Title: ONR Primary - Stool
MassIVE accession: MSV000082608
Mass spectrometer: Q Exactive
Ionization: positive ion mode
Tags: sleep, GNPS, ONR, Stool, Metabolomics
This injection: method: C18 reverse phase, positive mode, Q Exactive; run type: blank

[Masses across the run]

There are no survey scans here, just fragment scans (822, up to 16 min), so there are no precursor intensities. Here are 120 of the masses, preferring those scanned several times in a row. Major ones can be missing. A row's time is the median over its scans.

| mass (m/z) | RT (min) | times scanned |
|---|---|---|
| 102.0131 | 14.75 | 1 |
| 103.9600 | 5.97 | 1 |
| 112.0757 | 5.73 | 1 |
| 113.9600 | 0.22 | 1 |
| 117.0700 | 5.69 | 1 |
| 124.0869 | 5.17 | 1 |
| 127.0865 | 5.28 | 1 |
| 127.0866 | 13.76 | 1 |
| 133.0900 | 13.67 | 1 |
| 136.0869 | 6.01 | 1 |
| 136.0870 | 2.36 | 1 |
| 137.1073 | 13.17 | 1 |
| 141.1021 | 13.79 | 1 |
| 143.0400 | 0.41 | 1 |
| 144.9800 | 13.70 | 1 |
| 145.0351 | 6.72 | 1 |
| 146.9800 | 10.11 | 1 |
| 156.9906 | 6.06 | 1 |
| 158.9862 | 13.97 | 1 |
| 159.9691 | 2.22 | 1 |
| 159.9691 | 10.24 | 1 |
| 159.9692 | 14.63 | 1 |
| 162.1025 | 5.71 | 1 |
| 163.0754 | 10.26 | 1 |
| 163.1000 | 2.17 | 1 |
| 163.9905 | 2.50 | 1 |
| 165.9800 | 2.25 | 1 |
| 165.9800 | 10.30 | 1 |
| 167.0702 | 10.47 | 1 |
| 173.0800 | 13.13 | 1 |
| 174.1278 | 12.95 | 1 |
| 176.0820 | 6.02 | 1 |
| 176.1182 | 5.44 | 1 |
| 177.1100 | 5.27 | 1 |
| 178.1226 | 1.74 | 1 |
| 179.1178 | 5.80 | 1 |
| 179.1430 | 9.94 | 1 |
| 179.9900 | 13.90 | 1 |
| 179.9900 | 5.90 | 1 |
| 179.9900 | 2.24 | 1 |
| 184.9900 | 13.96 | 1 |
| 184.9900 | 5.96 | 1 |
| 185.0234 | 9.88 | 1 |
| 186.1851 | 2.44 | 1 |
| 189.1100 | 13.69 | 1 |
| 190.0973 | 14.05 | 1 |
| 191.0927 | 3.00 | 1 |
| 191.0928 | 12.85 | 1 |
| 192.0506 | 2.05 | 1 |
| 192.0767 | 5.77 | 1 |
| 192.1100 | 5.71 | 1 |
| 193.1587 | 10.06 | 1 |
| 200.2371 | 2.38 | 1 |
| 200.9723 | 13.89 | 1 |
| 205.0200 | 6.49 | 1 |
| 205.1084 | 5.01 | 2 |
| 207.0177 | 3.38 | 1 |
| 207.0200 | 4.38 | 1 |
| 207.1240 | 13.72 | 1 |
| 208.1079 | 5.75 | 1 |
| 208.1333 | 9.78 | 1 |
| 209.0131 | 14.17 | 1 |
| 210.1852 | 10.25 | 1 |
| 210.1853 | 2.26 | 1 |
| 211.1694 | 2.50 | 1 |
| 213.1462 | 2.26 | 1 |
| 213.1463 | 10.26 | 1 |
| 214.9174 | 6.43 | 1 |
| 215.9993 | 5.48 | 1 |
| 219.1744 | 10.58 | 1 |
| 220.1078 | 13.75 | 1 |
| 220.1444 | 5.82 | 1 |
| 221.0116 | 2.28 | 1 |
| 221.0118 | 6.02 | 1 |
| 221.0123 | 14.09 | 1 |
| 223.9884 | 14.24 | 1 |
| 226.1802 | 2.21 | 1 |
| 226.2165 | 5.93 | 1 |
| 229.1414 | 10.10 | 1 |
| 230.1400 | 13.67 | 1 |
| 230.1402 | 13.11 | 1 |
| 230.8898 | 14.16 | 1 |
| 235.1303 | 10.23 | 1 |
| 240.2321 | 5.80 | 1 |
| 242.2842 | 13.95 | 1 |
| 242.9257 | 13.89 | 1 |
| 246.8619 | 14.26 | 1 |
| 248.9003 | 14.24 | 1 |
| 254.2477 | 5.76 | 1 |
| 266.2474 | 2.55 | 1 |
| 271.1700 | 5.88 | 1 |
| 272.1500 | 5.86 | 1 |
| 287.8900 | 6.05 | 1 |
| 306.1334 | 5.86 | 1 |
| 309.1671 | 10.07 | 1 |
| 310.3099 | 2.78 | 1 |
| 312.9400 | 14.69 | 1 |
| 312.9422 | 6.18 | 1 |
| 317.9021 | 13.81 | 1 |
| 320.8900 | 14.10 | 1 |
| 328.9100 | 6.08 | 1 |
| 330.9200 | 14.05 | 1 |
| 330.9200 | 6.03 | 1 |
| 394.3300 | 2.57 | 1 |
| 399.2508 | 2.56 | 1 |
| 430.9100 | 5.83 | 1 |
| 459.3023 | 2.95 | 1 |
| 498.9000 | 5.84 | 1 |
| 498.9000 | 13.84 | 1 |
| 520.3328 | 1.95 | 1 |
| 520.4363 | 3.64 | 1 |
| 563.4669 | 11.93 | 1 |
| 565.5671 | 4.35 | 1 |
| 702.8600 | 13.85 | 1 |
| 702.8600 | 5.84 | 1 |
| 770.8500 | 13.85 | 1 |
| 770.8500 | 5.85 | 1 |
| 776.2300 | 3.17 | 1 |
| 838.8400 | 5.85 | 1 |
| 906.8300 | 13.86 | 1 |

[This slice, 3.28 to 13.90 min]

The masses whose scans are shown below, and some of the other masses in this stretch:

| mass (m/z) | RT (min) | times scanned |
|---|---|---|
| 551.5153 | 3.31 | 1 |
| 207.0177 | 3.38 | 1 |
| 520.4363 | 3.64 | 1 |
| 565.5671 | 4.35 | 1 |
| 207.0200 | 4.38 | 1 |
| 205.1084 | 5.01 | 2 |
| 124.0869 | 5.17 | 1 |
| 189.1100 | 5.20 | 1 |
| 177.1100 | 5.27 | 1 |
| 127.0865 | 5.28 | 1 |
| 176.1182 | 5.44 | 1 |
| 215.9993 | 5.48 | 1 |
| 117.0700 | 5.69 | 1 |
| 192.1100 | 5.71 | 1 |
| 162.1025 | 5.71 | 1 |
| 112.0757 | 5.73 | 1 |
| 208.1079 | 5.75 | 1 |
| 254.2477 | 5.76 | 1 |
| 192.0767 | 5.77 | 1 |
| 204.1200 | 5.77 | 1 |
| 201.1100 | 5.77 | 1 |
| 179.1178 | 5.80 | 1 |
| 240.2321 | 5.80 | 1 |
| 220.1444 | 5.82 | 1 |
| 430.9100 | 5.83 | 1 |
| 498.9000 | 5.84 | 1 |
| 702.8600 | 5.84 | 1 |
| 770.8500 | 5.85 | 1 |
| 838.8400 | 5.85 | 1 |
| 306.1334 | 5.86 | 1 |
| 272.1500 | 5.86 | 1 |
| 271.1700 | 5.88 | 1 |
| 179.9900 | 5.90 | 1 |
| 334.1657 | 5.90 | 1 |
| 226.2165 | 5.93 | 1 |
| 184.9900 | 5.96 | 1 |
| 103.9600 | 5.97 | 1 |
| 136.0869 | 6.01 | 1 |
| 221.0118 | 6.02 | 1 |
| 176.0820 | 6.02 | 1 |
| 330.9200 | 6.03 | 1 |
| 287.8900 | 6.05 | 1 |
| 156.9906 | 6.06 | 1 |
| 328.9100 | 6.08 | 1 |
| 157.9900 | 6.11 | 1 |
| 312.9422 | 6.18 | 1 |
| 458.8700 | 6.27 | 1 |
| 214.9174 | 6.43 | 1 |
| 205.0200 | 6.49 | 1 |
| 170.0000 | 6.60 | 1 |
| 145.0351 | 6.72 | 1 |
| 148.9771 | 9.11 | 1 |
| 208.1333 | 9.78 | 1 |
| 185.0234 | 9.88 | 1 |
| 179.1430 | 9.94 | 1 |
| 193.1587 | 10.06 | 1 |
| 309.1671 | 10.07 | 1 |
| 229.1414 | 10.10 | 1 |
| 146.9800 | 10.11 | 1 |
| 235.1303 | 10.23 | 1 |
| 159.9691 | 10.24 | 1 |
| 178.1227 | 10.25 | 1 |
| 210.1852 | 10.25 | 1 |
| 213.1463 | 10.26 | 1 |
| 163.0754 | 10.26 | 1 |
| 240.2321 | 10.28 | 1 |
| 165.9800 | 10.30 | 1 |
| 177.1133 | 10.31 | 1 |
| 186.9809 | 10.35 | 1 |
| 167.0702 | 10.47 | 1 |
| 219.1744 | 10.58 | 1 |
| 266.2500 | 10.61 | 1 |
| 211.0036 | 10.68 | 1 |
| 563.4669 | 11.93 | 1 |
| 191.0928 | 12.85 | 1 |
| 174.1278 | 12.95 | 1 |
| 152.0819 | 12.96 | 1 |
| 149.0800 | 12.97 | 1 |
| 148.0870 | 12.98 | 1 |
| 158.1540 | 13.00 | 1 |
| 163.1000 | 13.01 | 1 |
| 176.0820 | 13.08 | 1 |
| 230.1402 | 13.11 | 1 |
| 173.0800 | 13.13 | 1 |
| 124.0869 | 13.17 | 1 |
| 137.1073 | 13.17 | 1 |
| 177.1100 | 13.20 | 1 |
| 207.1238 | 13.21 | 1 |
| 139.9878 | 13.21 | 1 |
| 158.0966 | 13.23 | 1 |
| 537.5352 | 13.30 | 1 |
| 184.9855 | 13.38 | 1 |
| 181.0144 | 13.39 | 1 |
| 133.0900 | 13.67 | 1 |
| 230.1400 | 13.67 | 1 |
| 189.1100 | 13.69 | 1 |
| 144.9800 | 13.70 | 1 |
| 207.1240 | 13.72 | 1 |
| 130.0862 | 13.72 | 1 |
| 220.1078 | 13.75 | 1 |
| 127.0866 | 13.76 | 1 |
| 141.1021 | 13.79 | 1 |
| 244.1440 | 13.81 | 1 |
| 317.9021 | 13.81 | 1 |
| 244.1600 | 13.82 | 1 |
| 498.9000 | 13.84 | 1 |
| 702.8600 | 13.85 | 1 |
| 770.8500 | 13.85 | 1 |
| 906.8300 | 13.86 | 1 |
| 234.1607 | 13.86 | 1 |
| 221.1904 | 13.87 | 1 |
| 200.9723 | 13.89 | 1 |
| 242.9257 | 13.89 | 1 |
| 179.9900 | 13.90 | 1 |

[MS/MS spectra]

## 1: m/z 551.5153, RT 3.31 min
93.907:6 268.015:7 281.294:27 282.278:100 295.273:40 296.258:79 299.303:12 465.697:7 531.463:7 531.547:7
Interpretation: Tentative composition C34H67N2O3+. (p = 0.84).
Fragment ions:
m/z 281.294 C18H37N2+
m/z 282.278 C18H36NO+
m/z 295.273 C18H35N2O+
m/z 296.258 C18H34NO2+

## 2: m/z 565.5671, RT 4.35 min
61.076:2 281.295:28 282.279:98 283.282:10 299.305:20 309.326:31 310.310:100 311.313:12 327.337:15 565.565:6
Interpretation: Tentatively N-[2-(hexadecanoylamino)ethyl]octadecanamide, CCCCCCCCCCCCCCCCCC(=O)NCCNC(=O)CCCCCCCCCCCCCCC or a related isomer (C36H72N2O2, [M+H]+). (p = 0.52).
Fragment ions:
m/z 281.295 C18H37N2+
m/z 282.279 C18H36NO+
m/z 299.305 C18H39N2O+
m/z 309.326 C20H41N2+
m/z 310.310 C20H40NO+
m/z 327.337 C20H43N2O+
m/z 565.565 C36H73N2O2+ (precursor)
Possible structures for C36H72N2O2 [M+H]+ (probability):
N-[2-(hexadecanoylamino)ethyl]octadecanamide, CCCCCCCCCCCCCCCCCC(=O)NCCNC(=O)CCCCCCCCCCCCCCC: 0.49
none of these: 0.51

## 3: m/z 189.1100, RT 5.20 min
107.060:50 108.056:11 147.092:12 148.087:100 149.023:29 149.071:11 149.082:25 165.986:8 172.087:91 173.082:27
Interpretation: Unknown.

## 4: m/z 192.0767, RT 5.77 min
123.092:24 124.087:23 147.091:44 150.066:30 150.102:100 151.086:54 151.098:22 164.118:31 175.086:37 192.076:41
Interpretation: Tentative composition C9H10N3O2+. This spectrum alone may not be enough to confirm it.

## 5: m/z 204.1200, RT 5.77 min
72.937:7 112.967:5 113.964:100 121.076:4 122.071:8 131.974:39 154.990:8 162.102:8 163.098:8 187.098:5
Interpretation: Unknown.

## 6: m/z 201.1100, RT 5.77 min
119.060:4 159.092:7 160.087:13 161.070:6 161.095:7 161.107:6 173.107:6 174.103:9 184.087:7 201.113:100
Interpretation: Not annotated.

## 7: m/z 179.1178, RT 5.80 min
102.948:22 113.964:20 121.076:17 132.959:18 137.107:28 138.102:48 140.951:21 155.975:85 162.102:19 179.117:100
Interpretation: Tentative composition C10H15N2O+. This spectrum alone may not be enough to confirm it.

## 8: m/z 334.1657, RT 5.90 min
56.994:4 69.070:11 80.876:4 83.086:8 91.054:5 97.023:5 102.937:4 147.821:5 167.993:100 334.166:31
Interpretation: Tentative composition C19H28NS2+. (p = 0.73).
Fragment ions:
m/z 69.070 C5H9+
m/z 83.086 C6H11+
m/z 91.054 C7H7+
m/z 167.993 C7H6NS2+
m/z 334.166 C19H28NS2+ (precursor)
Possible structures for C19H29NOS2 [M+H-H2O]+ (probability):
1-(1,3-benzothiazol-2-ylsulfanyl)dodecan-2-ol, CCCCCCCCCCC(O)CSc1nc2ccccc2s1: 0.15
none of these: 0.85

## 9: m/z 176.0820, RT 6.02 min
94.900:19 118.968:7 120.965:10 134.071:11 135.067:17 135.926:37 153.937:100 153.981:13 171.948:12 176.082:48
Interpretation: Tentative composition C9H10N3O+.

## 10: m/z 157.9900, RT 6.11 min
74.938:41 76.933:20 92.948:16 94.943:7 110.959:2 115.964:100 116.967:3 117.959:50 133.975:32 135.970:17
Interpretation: Likely inorganic or metal-containing ion. (p = 0.80)

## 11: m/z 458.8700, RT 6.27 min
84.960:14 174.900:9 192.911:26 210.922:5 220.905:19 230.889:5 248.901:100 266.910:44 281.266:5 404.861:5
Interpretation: Likely inorganic or metal-containing ion. (p = 0.80)

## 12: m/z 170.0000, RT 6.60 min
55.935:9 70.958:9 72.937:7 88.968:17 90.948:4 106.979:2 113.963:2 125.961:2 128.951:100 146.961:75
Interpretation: Likely inorganic or metal-containing ion. (p = 0.80)

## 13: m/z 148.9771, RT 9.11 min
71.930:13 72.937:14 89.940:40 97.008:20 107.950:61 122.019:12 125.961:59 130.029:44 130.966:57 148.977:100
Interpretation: Likely inorganic or metal-containing ion. (p = 0.80)

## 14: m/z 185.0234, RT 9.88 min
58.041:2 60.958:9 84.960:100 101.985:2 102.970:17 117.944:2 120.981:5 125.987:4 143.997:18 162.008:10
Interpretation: Likely inorganic or metal-containing ion. (p = 0.80)

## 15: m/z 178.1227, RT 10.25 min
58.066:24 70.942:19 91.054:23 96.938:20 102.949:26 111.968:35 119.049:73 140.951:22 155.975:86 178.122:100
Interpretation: Tentative composition C11H16NO+. This scan alone may not settle the call.

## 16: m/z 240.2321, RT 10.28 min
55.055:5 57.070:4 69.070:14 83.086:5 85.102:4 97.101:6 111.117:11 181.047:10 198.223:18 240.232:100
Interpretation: Ion formula C15H30NO+; adduct and structure open. (p = 1.00).
Fragment ions:
m/z 55.055 C4H7+
m/z 57.070 C4H9+
m/z 69.070 C5H9+
m/z 83.086 C6H11+
m/z 85.102 C6H13+
m/z 97.101 C7H13+
m/z 111.117 C8H15+
m/z 240.232 C15H30NO+ (precursor)

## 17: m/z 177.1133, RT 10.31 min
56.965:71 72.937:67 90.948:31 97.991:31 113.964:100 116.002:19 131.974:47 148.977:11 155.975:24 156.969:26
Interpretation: Tentative composition C9H13N4+. Another ion of the same compound would help confirm this. Much of the strong signal is not assigned to this ion.

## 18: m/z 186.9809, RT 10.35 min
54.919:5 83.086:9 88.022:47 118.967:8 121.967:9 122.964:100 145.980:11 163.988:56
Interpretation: Likely inorganic or metal-containing ion. (p = 0.80)

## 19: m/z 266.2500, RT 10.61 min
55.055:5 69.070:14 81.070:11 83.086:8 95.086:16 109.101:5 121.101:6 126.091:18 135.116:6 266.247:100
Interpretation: Tentative composition C17H32NO+. (p = 0.79).
Fragment ions:
m/z 55.055 C4H7+
m/z 69.070 C5H9+
m/z 81.070 C6H9+
m/z 83.086 C6H11+
m/z 95.086 C7H11+
m/z 109.101 C8H13+
m/z 121.101 C9H13+
m/z 126.091 C7H12NO+
m/z 135.116 C10H15+
m/z 266.247 C17H32NO+ (precursor)

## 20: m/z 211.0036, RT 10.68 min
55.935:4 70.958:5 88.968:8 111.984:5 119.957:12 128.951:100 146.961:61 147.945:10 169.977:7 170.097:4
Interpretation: Likely inorganic or metal-containing ion. (p = 0.80)

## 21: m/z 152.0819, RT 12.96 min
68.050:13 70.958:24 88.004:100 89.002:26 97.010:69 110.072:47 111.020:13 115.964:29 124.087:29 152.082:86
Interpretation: Tentative composition C7H10N3O+.

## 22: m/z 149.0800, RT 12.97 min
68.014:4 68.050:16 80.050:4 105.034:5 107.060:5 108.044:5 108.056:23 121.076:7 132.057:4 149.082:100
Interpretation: Unknown.

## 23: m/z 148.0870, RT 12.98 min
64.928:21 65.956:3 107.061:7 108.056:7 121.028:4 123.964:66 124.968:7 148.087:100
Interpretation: Likely formula C8H9N3 ([M+H]+, ion C8H10N3+).

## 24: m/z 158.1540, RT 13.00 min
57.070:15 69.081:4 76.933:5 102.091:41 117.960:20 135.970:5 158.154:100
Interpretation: Likely formula C9H19NO ([M+H]+, ion C9H20NO+). (p = 0.90).
Fragment ions:
m/z 57.070 C4H9+
m/z 102.091 C5H12NO+ (C4H8 lost)
m/z 158.154 C9H20NO+ (precursor)

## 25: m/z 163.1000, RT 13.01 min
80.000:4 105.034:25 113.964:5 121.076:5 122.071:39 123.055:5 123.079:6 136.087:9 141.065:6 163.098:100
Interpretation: Tentative composition C8H11N4+. (p = 0.84).
Fragment ions:
m/z 121.076 C7H9N2+ (CH2N2 lost)
m/z 122.071 C6H8N3+ (C2H3N lost)
m/z 123.079 C6H9N3+•
m/z 136.087 C7H10N3+ (HCN lost)
m/z 163.098 C8H11N4+ (precursor)

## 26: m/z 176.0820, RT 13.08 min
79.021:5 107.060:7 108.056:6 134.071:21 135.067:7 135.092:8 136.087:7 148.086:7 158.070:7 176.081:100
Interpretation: Likely formula C9H9N3O ([M+H]+, ion C9H10N3O+). (p = 0.75).
Fragment ions:
m/z 107.060 C6H7N2+ (C3H3NO lost)
m/z 108.056 C5H6N3+ (C4H4O lost)
m/z 134.071 C7H8N3+ (C2H2O lost)
m/z 135.067 C8H9NO+•
m/z 148.086 C8H10N3+ (CO lost)
m/z 158.070 C9H8N3+ (H2O lost)
m/z 176.081 C9H10N3O+ (precursor)

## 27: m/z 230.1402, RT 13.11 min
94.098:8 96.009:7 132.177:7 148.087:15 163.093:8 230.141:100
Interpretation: Tentative composition C12H16N5+. Another ion of the same compound would help confirm this.

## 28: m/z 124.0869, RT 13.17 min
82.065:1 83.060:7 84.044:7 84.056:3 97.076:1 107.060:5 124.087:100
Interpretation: Ion formula C6H10N3+; adduct and structure open. (p = 1.00). Likely class: Diazines.
Fragment ions:
m/z 82.065 C5H8N+ (CH2N2 lost)
m/z 83.060 C4H7N2+ (C2H3N lost)
m/z 84.056 C3H6N3+ (C3H4 lost)
m/z 97.076 C5H9N2+ (HCN lost)
m/z 107.060 C6H7N2+ (NH3 lost)
m/z 124.087 C6H10N3+ (precursor)

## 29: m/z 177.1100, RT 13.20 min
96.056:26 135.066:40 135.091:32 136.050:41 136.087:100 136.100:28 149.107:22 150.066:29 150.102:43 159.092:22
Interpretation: Unknown.

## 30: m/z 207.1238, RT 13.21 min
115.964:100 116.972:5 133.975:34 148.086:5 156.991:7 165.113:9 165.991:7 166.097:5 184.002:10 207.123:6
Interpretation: Ion formula C10H15N4O+; adduct and structure open. Another ion of the same compound would help confirm this. Much of the strong signal is not assigned to this ion.

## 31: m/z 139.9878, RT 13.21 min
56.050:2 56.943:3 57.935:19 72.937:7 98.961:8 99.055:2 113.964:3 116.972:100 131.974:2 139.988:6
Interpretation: Likely inorganic or metal-containing ion. This scan alone may not settle the call. (p = 0.78)

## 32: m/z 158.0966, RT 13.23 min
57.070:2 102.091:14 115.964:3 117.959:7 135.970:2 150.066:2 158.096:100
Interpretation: No annotation.

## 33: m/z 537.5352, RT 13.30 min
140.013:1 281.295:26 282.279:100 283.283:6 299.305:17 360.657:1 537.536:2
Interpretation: Tentatively N-[2-(hexadecanoylamino)ethyl]hexadecanamide, CCCCCCCCCCCCCCCC(=O)NCCNC(=O)CCCCCCCCCCCCCCC or a related isomer (C34H68N2O2, [M+H]+). (p = 0.51).
Fragment ions:
m/z 281.295 C18H37N2+
m/z 282.279 C18H36NO+
m/z 299.305 C18H39N2O+
m/z 537.536 C34H69N2O2+ (precursor)
Possible structures for C34H68N2O2 [M+H]+ (probability):
N-[2-(hexadecanoylamino)ethyl]hexadecanamide, CCCCCCCCCCCCCCCC(=O)NCCNC(=O)CCCCCCCCCCCCCCC: 0.40
none of these: 0.60

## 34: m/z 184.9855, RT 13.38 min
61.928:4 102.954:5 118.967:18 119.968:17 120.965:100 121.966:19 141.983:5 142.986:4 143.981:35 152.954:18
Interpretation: Likely inorganic or metal-containing ion. (p = 0.80)

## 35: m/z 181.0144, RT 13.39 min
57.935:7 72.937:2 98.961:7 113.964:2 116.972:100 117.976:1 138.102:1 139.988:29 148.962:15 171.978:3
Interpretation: Likely inorganic or metal-containing ion. (p = 0.80)

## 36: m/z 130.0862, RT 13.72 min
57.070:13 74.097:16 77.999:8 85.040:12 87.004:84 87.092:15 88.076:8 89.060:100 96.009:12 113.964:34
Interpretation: Ion formula C6H12NO2+; adduct and structure open.

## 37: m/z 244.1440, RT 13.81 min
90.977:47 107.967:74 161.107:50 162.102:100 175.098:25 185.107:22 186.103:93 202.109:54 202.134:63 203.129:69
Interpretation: Tentative composition C14H18N3O+. (p = 0.67).
Fragment ions:
m/z 161.107 C10H13N2+ (C4H5NO lost)
m/z 162.102 C9H12N3+ (C5H6O lost)
m/z 185.107 C12H13N2+ (C2H5NO lost)
m/z 186.103 C11H12N3+ (C3H6O lost)
m/z 202.134 C12H16N3+ (C2H2O lost)

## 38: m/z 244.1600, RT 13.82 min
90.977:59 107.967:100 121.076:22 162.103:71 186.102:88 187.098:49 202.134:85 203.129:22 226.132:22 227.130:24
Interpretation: No confident match or formula.

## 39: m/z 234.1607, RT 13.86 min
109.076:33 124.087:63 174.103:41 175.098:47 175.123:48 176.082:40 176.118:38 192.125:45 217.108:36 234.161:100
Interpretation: Unknown.

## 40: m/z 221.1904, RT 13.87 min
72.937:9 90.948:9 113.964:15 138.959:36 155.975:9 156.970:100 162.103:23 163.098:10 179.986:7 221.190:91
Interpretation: Likely inorganic or metal-containing ion. (p = 0.80)

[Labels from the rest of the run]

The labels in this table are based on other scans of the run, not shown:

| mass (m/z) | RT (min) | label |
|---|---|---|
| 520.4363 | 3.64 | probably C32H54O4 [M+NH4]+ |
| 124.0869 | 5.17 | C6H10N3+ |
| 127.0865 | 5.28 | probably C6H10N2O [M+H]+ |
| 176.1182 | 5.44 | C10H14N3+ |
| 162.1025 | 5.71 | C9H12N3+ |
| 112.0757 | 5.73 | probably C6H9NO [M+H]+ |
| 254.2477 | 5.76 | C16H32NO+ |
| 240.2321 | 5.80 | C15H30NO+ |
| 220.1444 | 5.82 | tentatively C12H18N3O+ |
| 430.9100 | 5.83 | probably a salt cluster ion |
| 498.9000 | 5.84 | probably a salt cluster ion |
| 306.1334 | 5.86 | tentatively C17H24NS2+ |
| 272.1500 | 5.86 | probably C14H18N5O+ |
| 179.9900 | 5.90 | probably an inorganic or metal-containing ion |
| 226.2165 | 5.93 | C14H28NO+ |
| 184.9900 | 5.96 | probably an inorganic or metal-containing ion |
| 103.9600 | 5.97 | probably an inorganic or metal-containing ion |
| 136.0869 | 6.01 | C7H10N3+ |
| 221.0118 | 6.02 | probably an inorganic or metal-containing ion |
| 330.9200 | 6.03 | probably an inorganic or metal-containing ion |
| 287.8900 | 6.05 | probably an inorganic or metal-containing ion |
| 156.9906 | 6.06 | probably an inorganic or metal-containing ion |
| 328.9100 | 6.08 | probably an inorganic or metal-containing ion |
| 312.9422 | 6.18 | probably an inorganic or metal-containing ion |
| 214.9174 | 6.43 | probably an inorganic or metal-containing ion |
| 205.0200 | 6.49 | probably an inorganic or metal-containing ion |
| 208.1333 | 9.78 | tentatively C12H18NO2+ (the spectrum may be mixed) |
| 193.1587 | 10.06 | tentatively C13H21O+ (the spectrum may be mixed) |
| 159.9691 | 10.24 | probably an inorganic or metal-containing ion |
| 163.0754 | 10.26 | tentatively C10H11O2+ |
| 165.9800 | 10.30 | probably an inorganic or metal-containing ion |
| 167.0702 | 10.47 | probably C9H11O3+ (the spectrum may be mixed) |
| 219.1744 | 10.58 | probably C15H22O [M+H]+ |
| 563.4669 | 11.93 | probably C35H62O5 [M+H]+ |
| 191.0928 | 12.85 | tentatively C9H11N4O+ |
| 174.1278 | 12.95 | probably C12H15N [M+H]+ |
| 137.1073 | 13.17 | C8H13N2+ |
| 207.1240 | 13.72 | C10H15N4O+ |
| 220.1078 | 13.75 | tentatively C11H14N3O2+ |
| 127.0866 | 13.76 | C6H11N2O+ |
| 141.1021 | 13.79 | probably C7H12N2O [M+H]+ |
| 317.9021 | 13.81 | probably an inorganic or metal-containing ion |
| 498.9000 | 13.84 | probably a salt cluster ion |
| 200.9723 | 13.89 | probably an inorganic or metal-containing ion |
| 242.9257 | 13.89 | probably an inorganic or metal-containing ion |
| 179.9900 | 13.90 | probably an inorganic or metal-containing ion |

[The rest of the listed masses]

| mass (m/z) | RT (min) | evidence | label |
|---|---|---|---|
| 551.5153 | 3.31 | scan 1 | tentatively C34H67N2O3+ |
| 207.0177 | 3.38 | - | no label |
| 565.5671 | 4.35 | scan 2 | tentatively N-[2-(hexadecanoylamino)ethyl]octadecanamide or an isomer, C36H72N2O2 [M+H]+, usually a lab contaminant |
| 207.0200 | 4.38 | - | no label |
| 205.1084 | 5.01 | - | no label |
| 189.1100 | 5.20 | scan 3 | no label |
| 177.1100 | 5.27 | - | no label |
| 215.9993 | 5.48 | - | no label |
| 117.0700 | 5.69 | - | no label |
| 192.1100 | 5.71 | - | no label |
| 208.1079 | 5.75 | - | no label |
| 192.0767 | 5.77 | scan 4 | tentatively C9H10N3O2+ |
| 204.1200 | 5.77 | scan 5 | no label |
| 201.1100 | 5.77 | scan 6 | no label |
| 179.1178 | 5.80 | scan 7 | tentatively C10H15N2O+ |
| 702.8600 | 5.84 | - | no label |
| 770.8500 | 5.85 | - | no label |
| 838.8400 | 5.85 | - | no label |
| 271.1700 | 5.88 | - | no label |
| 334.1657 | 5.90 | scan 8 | tentatively C19H28NS2+ |
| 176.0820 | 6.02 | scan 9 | tentatively C9H10N3O+ |
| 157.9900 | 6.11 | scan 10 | probably an inorganic or metal-containing ion |
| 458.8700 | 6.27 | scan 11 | probably an inorganic or metal-containing ion |
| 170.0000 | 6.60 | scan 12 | probably an inorganic or metal-containing ion |
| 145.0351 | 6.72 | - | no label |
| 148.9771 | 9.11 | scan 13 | probably an inorganic or metal-containing ion |
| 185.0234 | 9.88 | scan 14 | probably an inorganic or metal-containing ion |
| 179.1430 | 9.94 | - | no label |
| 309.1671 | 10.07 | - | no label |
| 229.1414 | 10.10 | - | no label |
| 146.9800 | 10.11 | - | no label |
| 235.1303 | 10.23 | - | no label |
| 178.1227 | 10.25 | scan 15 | tentatively C11H16NO+ |
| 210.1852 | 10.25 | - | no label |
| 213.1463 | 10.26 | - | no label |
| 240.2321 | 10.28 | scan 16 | C15H30NO+ |
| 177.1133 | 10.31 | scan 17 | tentatively C9H13N4+ (the spectrum may be mixed) |
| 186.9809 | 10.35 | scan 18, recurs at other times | probably an inorganic or metal-containing ion (perhaps background, or a peak's tail) |
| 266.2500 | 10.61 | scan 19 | tentatively C17H32NO+ |
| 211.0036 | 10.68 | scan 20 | probably an inorganic or metal-containing ion |
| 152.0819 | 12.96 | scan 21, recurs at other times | tentatively C7H10N3O+ (perhaps background, or a peak's tail) |
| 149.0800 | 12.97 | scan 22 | no label |
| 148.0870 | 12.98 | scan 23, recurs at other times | probably C8H9N3 [M+H]+ (perhaps background, or a peak's tail) |
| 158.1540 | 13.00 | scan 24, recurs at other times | probably C9H19NO [M+H]+ (perhaps background, or a peak's tail) |
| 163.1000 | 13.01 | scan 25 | tentatively C8H11N4+ |
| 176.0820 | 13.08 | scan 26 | probably C9H9N3O [M+H]+ |
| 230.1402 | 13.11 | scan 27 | tentatively C12H16N5+ |
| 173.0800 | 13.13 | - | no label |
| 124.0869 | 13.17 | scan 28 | C6H10N3+ |
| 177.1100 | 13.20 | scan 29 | no label |
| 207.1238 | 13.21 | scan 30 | probably C10H15N4O+ (the spectrum may be mixed) |
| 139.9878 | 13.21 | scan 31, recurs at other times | probably an inorganic or metal-containing ion (perhaps background, or a peak's tail) |
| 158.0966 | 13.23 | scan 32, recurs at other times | no label (perhaps background, or a peak's tail) |
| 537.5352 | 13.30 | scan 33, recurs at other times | tentatively N-[2-(hexadecanoylamino)ethyl]hexadecanamide or an isomer, C34H68N2O2 [M+H]+, usually a lab contaminant (perhaps background, or a peak's tail) |
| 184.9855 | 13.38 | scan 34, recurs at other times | probably an inorganic or metal-containing ion (perhaps background, or a peak's tail) |
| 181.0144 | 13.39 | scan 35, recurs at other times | probably an inorganic or metal-containing ion (perhaps background, or a peak's tail) |
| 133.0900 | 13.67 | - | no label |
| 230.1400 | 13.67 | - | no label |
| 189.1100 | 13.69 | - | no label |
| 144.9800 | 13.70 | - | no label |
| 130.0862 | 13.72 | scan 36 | probably C6H12NO2+ |
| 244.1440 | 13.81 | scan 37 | tentatively C14H18N3O+ |
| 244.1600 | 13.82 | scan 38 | no label |
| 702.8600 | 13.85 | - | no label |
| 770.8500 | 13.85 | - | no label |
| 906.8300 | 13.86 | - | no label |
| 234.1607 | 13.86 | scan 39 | no label |
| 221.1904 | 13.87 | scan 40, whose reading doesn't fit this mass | no label |